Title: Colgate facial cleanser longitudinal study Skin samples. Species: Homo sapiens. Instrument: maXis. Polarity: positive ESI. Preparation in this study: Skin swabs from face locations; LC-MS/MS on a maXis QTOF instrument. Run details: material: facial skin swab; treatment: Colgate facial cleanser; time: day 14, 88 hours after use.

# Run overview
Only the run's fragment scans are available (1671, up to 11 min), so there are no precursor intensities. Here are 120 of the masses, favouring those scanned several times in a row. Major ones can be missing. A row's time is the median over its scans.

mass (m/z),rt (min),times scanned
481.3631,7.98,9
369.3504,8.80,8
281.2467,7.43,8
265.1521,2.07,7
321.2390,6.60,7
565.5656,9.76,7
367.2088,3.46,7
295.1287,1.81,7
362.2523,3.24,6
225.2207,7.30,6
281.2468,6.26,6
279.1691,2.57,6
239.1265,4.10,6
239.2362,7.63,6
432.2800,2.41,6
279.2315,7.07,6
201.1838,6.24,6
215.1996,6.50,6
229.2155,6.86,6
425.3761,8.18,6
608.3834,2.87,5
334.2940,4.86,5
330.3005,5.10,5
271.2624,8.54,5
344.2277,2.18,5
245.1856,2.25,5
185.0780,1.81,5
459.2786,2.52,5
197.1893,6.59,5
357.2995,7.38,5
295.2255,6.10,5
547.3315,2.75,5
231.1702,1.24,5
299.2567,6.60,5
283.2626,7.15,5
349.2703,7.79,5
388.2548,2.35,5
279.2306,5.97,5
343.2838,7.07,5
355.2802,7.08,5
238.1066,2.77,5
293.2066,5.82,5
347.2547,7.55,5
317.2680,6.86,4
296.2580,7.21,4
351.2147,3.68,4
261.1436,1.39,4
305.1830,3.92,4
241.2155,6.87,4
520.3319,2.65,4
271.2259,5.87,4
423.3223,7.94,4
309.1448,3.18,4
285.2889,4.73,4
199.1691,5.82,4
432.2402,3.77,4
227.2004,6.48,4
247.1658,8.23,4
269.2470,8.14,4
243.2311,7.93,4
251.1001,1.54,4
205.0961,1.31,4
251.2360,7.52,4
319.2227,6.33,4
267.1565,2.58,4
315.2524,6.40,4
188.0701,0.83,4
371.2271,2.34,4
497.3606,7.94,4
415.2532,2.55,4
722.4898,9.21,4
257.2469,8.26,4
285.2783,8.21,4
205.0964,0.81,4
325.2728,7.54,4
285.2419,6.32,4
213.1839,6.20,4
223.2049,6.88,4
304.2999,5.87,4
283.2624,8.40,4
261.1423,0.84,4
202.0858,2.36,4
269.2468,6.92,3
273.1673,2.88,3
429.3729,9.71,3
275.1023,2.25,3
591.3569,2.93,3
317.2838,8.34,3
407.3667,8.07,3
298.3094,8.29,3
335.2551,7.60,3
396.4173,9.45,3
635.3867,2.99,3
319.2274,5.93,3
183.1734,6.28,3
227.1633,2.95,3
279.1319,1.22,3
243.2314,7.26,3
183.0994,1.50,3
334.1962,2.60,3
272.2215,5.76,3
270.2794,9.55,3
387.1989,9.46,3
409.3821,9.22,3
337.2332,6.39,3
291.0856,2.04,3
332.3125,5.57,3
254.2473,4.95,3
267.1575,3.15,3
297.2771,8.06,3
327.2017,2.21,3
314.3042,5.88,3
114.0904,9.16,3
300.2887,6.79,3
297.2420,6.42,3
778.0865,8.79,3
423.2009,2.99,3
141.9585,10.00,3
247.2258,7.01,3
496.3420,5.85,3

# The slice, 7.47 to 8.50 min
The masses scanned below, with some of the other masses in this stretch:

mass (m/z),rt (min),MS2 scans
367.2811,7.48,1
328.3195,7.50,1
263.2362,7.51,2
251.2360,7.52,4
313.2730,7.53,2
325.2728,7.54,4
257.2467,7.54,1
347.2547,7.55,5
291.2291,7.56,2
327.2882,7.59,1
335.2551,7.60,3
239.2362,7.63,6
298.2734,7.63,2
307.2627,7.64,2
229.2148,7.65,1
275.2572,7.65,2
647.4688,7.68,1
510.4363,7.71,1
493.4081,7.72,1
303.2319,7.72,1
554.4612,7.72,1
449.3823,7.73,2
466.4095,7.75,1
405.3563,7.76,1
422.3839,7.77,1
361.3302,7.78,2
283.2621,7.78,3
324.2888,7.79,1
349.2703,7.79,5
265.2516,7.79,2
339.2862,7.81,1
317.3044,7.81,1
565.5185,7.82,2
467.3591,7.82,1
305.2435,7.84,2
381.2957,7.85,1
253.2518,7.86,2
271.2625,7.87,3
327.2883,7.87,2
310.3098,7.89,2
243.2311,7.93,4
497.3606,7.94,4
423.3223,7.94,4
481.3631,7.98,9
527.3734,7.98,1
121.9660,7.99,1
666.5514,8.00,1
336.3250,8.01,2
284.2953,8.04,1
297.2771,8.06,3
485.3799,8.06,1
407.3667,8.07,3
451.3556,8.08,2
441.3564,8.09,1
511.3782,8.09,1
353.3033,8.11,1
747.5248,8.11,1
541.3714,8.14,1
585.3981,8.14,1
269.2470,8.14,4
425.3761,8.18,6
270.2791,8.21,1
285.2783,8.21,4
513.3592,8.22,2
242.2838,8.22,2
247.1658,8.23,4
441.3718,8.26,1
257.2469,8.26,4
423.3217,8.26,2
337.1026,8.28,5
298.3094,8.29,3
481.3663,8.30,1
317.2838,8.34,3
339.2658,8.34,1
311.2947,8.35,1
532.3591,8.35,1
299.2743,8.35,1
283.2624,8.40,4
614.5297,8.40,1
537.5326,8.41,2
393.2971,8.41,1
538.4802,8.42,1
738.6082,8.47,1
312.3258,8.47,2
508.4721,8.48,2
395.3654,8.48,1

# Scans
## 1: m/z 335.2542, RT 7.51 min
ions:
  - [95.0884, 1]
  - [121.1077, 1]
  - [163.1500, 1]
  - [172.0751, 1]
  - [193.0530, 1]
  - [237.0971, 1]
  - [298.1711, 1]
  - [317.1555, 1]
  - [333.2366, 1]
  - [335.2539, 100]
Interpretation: Ion formula C19H36NaO3+; adduct and structure open. Another ion of the same compound would help confirm this.

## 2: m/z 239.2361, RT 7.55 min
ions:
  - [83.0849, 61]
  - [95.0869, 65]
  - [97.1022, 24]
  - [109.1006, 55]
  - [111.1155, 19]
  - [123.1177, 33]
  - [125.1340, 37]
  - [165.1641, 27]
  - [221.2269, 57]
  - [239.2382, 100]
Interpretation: Ion C16H31O+, likely [M+H]+ of C16H30O; structure open. This scan alone may not settle the call.
Peak assignments:
  83.0849 C6H11+
  97.1022 C7H13+
  109.1006 C8H13+
  111.1155 C8H15+
  123.1177 C9H15+
  165.1641 C12H21+ loss of C4H10O
  221.2269 C16H29+ loss of H2O
  239.2382 C16H31O+ (precursor)

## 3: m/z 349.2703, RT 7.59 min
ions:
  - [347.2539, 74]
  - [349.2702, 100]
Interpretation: Ion formula C20H38NaO3+; adduct and structure open. Another ion of the same compound would help confirm this.

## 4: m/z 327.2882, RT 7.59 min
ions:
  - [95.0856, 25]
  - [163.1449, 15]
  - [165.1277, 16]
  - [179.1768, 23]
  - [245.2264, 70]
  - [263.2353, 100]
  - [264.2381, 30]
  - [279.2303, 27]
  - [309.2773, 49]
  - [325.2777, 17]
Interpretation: Ion formula C20H39O3+; adduct and structure open. This scan alone may not settle the call.
Peak assignments:
  95.0856 C7H11+
  165.1277 C11H17O+
  245.2264 C18H29+
  263.2353 C18H31O+
  279.2303 C18H31O2+
  309.2773 C20H37O2+ loss of H2O

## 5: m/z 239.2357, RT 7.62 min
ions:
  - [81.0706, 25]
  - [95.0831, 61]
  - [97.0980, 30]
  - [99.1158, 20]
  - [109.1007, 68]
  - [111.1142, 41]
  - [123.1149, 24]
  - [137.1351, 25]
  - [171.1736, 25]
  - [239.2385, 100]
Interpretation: Ion C16H31O+, likely [M+H]+ of C16H30O; structure open.

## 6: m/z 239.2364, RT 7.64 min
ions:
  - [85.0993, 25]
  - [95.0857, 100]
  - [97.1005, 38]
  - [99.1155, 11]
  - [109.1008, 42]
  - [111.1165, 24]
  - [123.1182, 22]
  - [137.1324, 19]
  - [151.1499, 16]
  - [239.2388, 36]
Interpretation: Ion formula C16H31O+; adduct and structure open. Likely class: Fatty Acyls.
Peak assignments:
  95.0857 C7H11+
  97.1005 C7H13+
  99.1155 C7H15+
  109.1008 C8H13+
  111.1165 C8H15+
  137.1324 C10H17+
  239.2388 C16H31O+ (precursor)

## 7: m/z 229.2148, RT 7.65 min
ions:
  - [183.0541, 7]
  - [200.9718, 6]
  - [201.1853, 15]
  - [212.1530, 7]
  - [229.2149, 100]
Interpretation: Best ion formula, uncertain: C14H29O2+.

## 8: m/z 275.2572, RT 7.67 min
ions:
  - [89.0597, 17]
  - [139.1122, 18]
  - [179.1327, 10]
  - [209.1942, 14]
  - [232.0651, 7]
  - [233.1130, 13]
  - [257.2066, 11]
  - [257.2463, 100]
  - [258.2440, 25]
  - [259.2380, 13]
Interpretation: Best ion formula, uncertain: C16H35O3+. This scan alone may not settle the call.
Peak assignments:
  139.1122 C9H15O+
  257.2463 C16H33O2+ loss of H2O

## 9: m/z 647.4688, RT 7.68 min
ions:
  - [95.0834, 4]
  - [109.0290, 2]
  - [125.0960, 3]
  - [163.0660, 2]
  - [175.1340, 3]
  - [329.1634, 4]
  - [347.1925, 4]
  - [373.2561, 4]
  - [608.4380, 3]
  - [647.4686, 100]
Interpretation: Best ion formula, uncertain: C33H68NaO10+. Another ion of the same compound would help confirm this.

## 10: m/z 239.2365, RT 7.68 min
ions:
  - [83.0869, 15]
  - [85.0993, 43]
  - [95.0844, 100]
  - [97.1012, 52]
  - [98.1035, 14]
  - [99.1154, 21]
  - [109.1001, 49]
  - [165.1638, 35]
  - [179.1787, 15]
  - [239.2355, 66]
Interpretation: Ion formula C16H31O+; adduct and structure open. Likely class: Fatty Acyls.
Peak assignments:
  95.0844 C7H11+
  97.1012 C7H13+
  99.1154 C7H15+
  109.1001 C8H13+
  165.1638 C12H21+ loss of C4H10O
  179.1787 C13H23+ loss of C3H8O
  239.2355 C16H31O+ (precursor)

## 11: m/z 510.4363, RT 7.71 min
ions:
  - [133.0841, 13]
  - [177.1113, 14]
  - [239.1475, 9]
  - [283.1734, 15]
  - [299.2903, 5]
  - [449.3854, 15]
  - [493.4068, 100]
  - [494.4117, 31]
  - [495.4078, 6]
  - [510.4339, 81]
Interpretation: [M+NH4]+ of C27H56O7; a weak lead is CCCCCCCCCCCCCCCOCCOCCOCCOCCOCCOCCO or something close to it.
Peak assignments:
  239.1475 C10H23O6+
  283.1734 C12H27O7+
  449.3854 C25H53O6+ loss of C2H7NO
  493.4068 C27H57O7+ loss of NH3
  510.4339 C27H60NO7+ (precursor)

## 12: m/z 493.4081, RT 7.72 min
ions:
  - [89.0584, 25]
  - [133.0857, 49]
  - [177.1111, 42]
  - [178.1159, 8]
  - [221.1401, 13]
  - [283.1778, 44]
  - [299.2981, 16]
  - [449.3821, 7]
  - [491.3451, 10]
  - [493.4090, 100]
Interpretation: Comes out with scan 11, and the two masses fit one molecule, C27H56O7, as [M+NH4]+ there and [M+H]+ here. The ion is then C27H57O7+.
Peak assignments:
  449.3821 C25H53O6+ loss of C2H4O
  493.4090 C27H57O7+ (precursor)
Structure candidates for C27H56O7 [M+H]+, most likely first:
  CCCCCCCCCCCCCCCOCCOCCOCCOCCOCCOCCO 13%
  not listed 87%

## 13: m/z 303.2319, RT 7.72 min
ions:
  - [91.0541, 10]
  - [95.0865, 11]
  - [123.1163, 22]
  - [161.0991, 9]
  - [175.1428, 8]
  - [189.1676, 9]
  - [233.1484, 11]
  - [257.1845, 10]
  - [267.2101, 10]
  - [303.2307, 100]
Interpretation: Ion formula C20H31O2+; adduct and structure open.

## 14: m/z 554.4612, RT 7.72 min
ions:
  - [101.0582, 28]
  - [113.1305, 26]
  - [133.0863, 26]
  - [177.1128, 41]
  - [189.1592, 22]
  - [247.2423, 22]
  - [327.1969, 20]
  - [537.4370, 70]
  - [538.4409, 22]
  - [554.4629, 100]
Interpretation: Ion formula C29H64NO8+; adduct and structure open. This scan alone may not settle the call.

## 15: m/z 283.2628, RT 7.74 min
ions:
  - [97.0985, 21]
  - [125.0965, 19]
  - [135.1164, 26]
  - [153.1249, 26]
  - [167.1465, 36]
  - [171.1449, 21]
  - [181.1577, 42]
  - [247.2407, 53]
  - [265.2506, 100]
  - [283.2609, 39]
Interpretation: Ion formula C18H35O2+; adduct and structure open.
Peak assignments:
  125.0965 C8H13O+
  135.1164 C10H15+
  181.1577 C12H21O+
  247.2407 C18H31+ loss of 2 H2O
  265.2506 C18H33O+ loss of H2O
  283.2609 C18H35O2+ (precursor)

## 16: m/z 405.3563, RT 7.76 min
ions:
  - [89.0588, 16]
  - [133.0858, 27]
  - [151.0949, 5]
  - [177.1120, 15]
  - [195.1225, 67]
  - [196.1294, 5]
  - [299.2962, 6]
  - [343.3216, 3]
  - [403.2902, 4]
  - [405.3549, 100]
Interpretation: [M+H]+ of C23H48O5; a weak lead is 2-[2-[2-(2-pentadecoxyethoxy)ethoxy]ethoxy]ethanol, CCCCCCCCCCCCCCCOCCOCCOCCOCCO or something close to it.
Peak assignments:
  195.1225 C8H19O5+
  299.2962 C19H39O2+
  343.3216 C21H43O3+ loss of C2H6O2
  405.3549 C23H49O5+ (precursor)

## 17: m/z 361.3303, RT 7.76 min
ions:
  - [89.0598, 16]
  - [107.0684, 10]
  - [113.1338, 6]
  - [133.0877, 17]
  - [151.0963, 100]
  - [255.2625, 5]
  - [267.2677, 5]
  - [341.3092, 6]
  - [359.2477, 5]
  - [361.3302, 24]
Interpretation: Ion C21H45O4+, likely [M+H]+ of C21H44O4; structure open. This scan alone may not settle the call.
Peak assignments:
  151.0963 C6H15O4+
  267.2677 C18H35O+
  361.3302 C21H45O4+ (precursor)
Structure candidates for C21H44O4 [M+H]+, most likely first:
  2-[2-(2-pentadecoxyethoxy)ethoxy]ethanol, CCCCCCCCCCCCCCCOCCOCCOCCO 39%
  2-[2-[2-(2-methyltetradecan-3-yloxy)ethoxy]ethoxy]ethanol, CCCCCCCCCCCC(OCCOCCOCCO)C(C)C 3%
  not listed 58%

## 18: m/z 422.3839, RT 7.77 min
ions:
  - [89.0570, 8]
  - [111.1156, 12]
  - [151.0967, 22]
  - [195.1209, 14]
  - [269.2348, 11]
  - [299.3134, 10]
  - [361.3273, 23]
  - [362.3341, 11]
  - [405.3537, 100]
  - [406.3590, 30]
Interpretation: Elutes with scan 16, and the two masses fit one molecule, C23H48O5, as [M+H]+ there and [M+NH4]+ here. The ion is then C23H52NO5+.
Peak assignments:
  111.1156 C8H15+
  151.0967 C6H15O4+
  195.1209 C8H19O5+
  405.3537 C23H49O5+ loss of NH3
Structure candidates for C23H48O5 [M+NH4]+, most likely first:
  2-[2-[2-(2-pentadecoxyethoxy)ethoxy]ethoxy]ethanol, CCCCCCCCCCCCCCCOCCOCCOCCOCCO 24%
  not listed 76%

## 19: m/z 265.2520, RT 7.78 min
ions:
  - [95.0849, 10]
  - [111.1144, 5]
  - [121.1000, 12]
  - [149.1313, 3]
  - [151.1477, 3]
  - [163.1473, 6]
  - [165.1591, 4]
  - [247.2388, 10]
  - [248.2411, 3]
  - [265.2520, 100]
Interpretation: Ion formula C18H33O+; adduct and structure open.

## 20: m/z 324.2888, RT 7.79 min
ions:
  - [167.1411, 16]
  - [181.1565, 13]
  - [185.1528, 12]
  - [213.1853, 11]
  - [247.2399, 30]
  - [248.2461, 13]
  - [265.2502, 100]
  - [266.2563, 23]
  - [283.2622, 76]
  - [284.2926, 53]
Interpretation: Best ion formula, uncertain: C20H38NO2+.
Peak assignments:
  185.1528 C11H21O2+
  213.1853 C13H25O2+
  247.2399 C18H31+ loss of C2H7NO2
  265.2502 C18H33O+ loss of C2H5NO
  283.2622 C18H35O2+ loss of C2H3N

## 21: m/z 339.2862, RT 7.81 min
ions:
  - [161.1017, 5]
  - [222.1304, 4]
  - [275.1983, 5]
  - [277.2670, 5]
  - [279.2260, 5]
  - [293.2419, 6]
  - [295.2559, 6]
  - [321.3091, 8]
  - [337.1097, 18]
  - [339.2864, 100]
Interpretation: Best ion formula, uncertain: C21H39O3+. This scan alone may not settle the call.

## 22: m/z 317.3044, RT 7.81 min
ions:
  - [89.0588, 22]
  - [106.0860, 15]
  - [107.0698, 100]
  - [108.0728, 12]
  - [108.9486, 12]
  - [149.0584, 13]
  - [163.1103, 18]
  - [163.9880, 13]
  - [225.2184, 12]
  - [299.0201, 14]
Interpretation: Best ion formula, uncertain: C19H41O3+.
Peak assignments:
  107.0698 C4H11O3+
Structure candidates for C19H40O3 [M+H]+, most likely first:
  2-methoxy-3-pentadecoxypropan-1-ol, CCCCCCCCCCCCCCCOCC(CO)OC 14%
  2-(2-pentadecoxyethoxy)ethanol, CCCCCCCCCCCCCCCOCCOCCO 7%
  3-(7-butylundecoxy)-2-methoxypropan-1-ol, CCCCC(CCCC)CCCCCCOCC(CO)OC 3%
  not listed 76%

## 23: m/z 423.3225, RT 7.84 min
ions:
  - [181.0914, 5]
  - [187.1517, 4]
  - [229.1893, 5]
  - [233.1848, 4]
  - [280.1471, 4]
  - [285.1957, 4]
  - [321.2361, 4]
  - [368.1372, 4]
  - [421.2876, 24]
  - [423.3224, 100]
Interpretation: Best ion formula, uncertain: C27H44NaO2+. Another ion of the same compound would help confirm this.

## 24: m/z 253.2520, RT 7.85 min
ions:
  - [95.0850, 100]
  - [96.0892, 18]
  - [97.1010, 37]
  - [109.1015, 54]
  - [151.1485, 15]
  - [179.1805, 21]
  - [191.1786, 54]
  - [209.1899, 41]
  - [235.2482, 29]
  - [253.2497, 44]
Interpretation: Ion formula C17H33O+; adduct and structure open.
Peak assignments:
  95.0850 C7H11+
  97.1010 C7H13+
  109.1015 C8H13+
  151.1485 C11H19+
  179.1805 C13H23+ loss of C4H10O
  191.1786 C14H23+
  209.1899 C14H25O+ loss of C3H8
  253.2497 C17H33O+ (precursor)

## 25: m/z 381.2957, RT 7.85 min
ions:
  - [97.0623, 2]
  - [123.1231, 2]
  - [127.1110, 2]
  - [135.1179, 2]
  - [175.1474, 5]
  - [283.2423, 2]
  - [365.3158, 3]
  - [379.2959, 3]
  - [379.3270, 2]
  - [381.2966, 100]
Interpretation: Ion formula C21H42NaO4+; adduct and structure open. Another ion of the same compound would help confirm this.

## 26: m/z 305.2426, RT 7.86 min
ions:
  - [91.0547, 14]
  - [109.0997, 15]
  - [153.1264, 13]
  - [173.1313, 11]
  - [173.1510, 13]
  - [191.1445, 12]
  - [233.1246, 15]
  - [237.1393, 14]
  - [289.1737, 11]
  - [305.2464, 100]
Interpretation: Ion formula C18H34NaO2+; adduct and structure open. Another ion of the same compound would help confirm this.

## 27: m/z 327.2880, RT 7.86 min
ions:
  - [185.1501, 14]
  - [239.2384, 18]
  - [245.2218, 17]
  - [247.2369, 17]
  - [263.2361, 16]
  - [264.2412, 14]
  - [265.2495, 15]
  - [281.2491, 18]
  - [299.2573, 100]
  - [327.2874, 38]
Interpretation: Best ion formula, uncertain: C20H39O3+.
Peak assignments:
  239.2384 C16H31O+ loss of C4H8O2
  263.2361 C18H31O+
  281.2491 C18H33O2+ loss of C2H6O
  299.2573 C18H35O3+ loss of C2H4
  327.2874 C20H39O3+ (precursor)
Structure candidates for C20H38O3 [M+H]+, most likely first:
  ethyl 8-(3-octyloxiran-2-yl)octanoate, CCCCCCCCC1OC1CCCCCCCC(=O)OCC 10%
  not listed 90%

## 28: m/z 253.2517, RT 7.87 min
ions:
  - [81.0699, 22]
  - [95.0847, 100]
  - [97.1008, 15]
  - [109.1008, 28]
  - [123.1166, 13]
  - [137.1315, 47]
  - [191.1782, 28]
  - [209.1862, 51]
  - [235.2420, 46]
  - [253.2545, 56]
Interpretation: Ion formula C17H33O+; adduct and structure open.
Peak assignments:
  81.0699 C6H9+
  95.0847 C7H11+
  97.1008 C7H13+
  109.1008 C8H13+
  123.1166 C9H15+
  137.1315 C10H17+
  191.1782 C14H23+
  235.2420 C17H31+ loss of H2O
  253.2545 C17H33O+ (precursor)

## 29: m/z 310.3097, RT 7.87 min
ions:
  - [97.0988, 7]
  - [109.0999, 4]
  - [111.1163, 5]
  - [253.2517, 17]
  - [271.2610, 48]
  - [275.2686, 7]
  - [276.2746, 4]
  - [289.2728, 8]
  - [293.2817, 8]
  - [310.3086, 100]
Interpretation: Best ion formula, uncertain: C20H40NO+. This scan alone may not settle the call.

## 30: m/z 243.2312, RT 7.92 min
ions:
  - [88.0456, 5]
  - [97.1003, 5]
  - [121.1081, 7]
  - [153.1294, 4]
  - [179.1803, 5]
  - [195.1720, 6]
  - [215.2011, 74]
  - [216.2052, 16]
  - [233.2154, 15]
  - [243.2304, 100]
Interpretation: Ion C15H31O2+, likely [M+H]+ of C15H30O2; structure open. This scan alone may not settle the call.
Peak assignments:
  97.1003 C7H13+
  179.1803 C13H23+
  215.2011 C13H27O2+ loss of C2H4
  243.2304 C15H31O2+ (precursor)
Structure candidates for C15H30O2 [M+H]+, most likely first:
  Methyl tetradecanoate, CCCCCCCCCCCCCC(=O)OC 19%
  Ethyl tridecanoate, CCCCCCCCCCCCC(=O)OCC 7%
  propionyl dodecanoate, CCCCCCCCCCCC(=O)OCCC 3%
  not listed 71%

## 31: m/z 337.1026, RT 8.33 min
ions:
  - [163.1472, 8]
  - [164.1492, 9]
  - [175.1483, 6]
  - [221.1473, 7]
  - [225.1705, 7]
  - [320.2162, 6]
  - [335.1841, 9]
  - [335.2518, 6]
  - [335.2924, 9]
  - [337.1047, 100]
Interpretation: Best ion formula, uncertain: C18H18NaO5+. This scan alone may not settle the call.

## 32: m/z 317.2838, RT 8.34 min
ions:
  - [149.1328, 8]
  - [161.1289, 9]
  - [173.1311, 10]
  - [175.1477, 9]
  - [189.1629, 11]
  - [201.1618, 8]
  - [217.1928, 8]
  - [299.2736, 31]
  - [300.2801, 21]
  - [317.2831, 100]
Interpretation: Best ion formula, uncertain: C22H37O+.
Peak assignments:
  149.1328 C11H17+
  173.1311 C13H17+
  175.1477 C13H19+
  189.1629 C14H21+
  201.1618 C15H21+
  299.2736 C22H35+ loss of H2O
  317.2831 C22H37O+ (precursor)

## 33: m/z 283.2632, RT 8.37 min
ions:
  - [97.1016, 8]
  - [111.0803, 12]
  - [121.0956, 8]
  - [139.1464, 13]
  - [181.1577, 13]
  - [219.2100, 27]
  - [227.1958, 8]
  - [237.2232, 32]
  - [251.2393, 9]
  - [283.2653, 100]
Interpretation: Ion formula C18H35O2+; adduct and structure open.

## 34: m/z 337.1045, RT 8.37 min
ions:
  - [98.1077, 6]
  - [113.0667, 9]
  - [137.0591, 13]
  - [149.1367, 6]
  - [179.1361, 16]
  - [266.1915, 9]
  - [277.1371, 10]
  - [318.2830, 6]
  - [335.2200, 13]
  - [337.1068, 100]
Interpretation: Best ion formula, uncertain: C18H18NaO5+. This scan alone may not settle the call.

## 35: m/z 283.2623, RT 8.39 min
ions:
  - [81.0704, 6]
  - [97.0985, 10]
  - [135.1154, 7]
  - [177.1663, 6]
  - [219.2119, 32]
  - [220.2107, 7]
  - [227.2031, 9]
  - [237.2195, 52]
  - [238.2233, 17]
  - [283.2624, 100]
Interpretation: Ion C18H35O2+, likely [M+H]+ of C18H34O2; structure open.
Peak assignments:
  81.0704 C6H9+
  135.1154 C10H15+
  219.2119 C16H27+
  237.2195 C16H29O+ loss of C2H6O
  283.2624 C18H35O2+ (precursor)

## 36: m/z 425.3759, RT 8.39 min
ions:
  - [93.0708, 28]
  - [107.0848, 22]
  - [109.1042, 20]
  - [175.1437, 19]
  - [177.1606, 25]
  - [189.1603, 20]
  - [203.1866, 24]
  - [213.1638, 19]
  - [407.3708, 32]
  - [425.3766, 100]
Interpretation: Best ion formula, uncertain: C30H49O+. Much of the strong signal is not assigned to this ion.

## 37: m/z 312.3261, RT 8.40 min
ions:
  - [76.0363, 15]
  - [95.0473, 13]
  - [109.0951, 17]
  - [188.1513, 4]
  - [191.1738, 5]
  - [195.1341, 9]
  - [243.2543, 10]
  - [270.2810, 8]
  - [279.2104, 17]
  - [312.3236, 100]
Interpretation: Best ion formula, uncertain: C20H42NO+. This scan alone may not settle the call.

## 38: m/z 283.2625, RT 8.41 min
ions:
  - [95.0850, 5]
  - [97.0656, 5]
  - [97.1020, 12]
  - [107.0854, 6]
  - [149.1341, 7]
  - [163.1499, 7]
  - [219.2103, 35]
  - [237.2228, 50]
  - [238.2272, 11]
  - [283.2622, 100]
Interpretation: Ion C18H35O2+, likely [M+H]+ of C18H34O2; structure open.
Peak assignments:
  95.0850 C7H11+
  97.0656 C6H9O+
  97.1020 C7H13+
  107.0854 C8H11+
  219.2103 C16H27+
  237.2228 C16H29O+ loss of C2H6O
  283.2622 C18H35O2+ (precursor)

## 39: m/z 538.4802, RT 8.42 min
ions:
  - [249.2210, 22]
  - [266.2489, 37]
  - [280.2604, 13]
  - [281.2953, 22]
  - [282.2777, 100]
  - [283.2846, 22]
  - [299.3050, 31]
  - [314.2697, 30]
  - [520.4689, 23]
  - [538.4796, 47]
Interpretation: Ion formula C33H64NO4+; adduct and structure open.
Peak assignments:
  249.2210 C17H29O+
  266.2489 C17H32NO+
  282.2777 C18H36NO+
  314.2697 C18H36NO3+
  520.4689 C33H62NO3+ loss of H2O
  538.4796 C33H64NO4+ (precursor)

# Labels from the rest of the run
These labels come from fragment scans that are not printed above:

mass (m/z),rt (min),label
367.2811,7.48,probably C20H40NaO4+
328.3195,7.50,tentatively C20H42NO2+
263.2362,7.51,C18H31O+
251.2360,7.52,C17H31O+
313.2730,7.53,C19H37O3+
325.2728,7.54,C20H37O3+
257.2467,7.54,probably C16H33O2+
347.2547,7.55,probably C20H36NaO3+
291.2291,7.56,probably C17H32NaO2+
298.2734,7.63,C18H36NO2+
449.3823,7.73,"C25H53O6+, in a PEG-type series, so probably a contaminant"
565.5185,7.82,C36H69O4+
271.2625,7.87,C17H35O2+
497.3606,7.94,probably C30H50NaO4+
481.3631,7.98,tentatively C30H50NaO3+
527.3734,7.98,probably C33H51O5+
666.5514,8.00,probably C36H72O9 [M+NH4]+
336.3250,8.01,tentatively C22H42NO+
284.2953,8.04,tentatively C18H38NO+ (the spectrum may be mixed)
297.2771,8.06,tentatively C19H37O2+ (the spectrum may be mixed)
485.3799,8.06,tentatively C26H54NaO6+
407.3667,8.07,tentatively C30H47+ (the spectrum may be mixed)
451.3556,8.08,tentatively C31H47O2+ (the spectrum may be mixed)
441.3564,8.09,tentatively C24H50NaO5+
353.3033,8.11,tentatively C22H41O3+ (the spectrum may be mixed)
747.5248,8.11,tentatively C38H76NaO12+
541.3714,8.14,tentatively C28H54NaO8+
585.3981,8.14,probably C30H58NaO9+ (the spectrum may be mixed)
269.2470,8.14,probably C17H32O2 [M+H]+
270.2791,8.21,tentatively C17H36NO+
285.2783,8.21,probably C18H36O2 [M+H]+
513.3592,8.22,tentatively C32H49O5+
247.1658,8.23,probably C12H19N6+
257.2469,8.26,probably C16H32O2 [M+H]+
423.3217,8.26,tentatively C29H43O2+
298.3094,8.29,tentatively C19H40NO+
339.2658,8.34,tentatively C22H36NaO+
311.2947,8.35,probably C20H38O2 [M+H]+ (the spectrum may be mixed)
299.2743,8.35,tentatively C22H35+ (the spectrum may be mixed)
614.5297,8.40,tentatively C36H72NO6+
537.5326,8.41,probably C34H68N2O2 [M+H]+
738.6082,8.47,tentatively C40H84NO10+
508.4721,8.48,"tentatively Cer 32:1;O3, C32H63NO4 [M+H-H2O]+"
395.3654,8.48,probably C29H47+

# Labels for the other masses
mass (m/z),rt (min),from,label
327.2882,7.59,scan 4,probably C20H39O3+
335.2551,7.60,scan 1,probably C19H36NaO3+
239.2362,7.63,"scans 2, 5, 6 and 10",probably C16H30O [M+H]+
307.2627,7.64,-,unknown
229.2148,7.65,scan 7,tentatively C14H29O2+
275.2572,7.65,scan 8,tentatively C16H35O3+
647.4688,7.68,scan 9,tentatively C33H68NaO10+
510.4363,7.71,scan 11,"tentatively CCCCCCCCCCCCCCCOCCOCCOCCOCCOCCOCCO or an isomer, C27H56O7 [M+NH4]+, usually a lab contaminant"
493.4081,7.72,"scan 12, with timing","probably [M+H]+ of the molecule that gives 510.4363 (tentatively CCCCCCCCCCCCCCCOCCOCCOCCOCCOCCOCCO or an isomer), usually a lab contaminant"
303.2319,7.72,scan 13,probably C20H31O2+
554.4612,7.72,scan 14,probably C29H64NO8+
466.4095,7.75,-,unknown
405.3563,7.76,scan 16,"tentatively 2-[2-[2-(2-pentadecoxyethoxy)ethoxy]ethoxy]ethanol or an isomer, C23H48O5 [M+H]+, usually a lab contaminant"
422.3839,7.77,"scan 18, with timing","probably [M+NH4]+ of the molecule that gives 405.3563 (C23H48O5), usually a lab contaminant"
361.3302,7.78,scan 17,"probably C21H44O4 [M+H]+, in a PEG-type series, so probably a contaminant"
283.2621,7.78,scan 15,C18H35O2+
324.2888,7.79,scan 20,tentatively C20H38NO2+
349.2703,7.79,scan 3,probably C20H38NaO3+
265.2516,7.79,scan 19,probably C18H33O+
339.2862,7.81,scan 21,tentatively C21H39O3+
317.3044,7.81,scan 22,"tentatively C19H41O3+, in a PEG-type series, so probably a contaminant"
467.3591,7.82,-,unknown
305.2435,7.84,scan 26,probably C18H34NaO2+
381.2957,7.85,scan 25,probably C21H42NaO4+
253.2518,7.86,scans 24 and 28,C17H33O+
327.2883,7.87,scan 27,tentatively C20H39O3+
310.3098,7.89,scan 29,tentatively C20H40NO+
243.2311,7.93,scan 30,probably C15H30O2 [M+H]+
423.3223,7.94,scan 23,tentatively C27H44NaO2+
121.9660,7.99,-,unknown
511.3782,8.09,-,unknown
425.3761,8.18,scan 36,tentatively C30H49O+ (the spectrum may be mixed)
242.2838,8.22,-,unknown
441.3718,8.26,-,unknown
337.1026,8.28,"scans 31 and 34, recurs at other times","tentatively C18H18NaO5+ (perhaps background, or a peak's tail)"
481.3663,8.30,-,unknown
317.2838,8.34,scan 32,tentatively C22H37O+
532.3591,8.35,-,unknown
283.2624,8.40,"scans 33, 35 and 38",probably C18H34O2 [M+H]+
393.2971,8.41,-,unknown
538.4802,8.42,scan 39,C33H64NO4+
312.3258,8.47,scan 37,tentatively C20H42NO+

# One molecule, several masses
- At 7.71 min, 2 masses probably come from one molecule, tentatively CCCCCCCCCCCCCCCOCCOCCOCCOCCOCCOCCO or an isomer (C27H56O7), usually a lab contaminant: 510.4363 [M+NH4]+ and 493.4081 [M+H]+.
- At 7.76 min, 2 masses probably come from one molecule, tentatively 2-[2-[2-(2-pentadecoxyethoxy)ethoxy]ethoxy]ethanol or an isomer (C23H48O5), usually a lab contaminant: 405.3563 [M+H]+ and 422.3839 [M+NH4]+.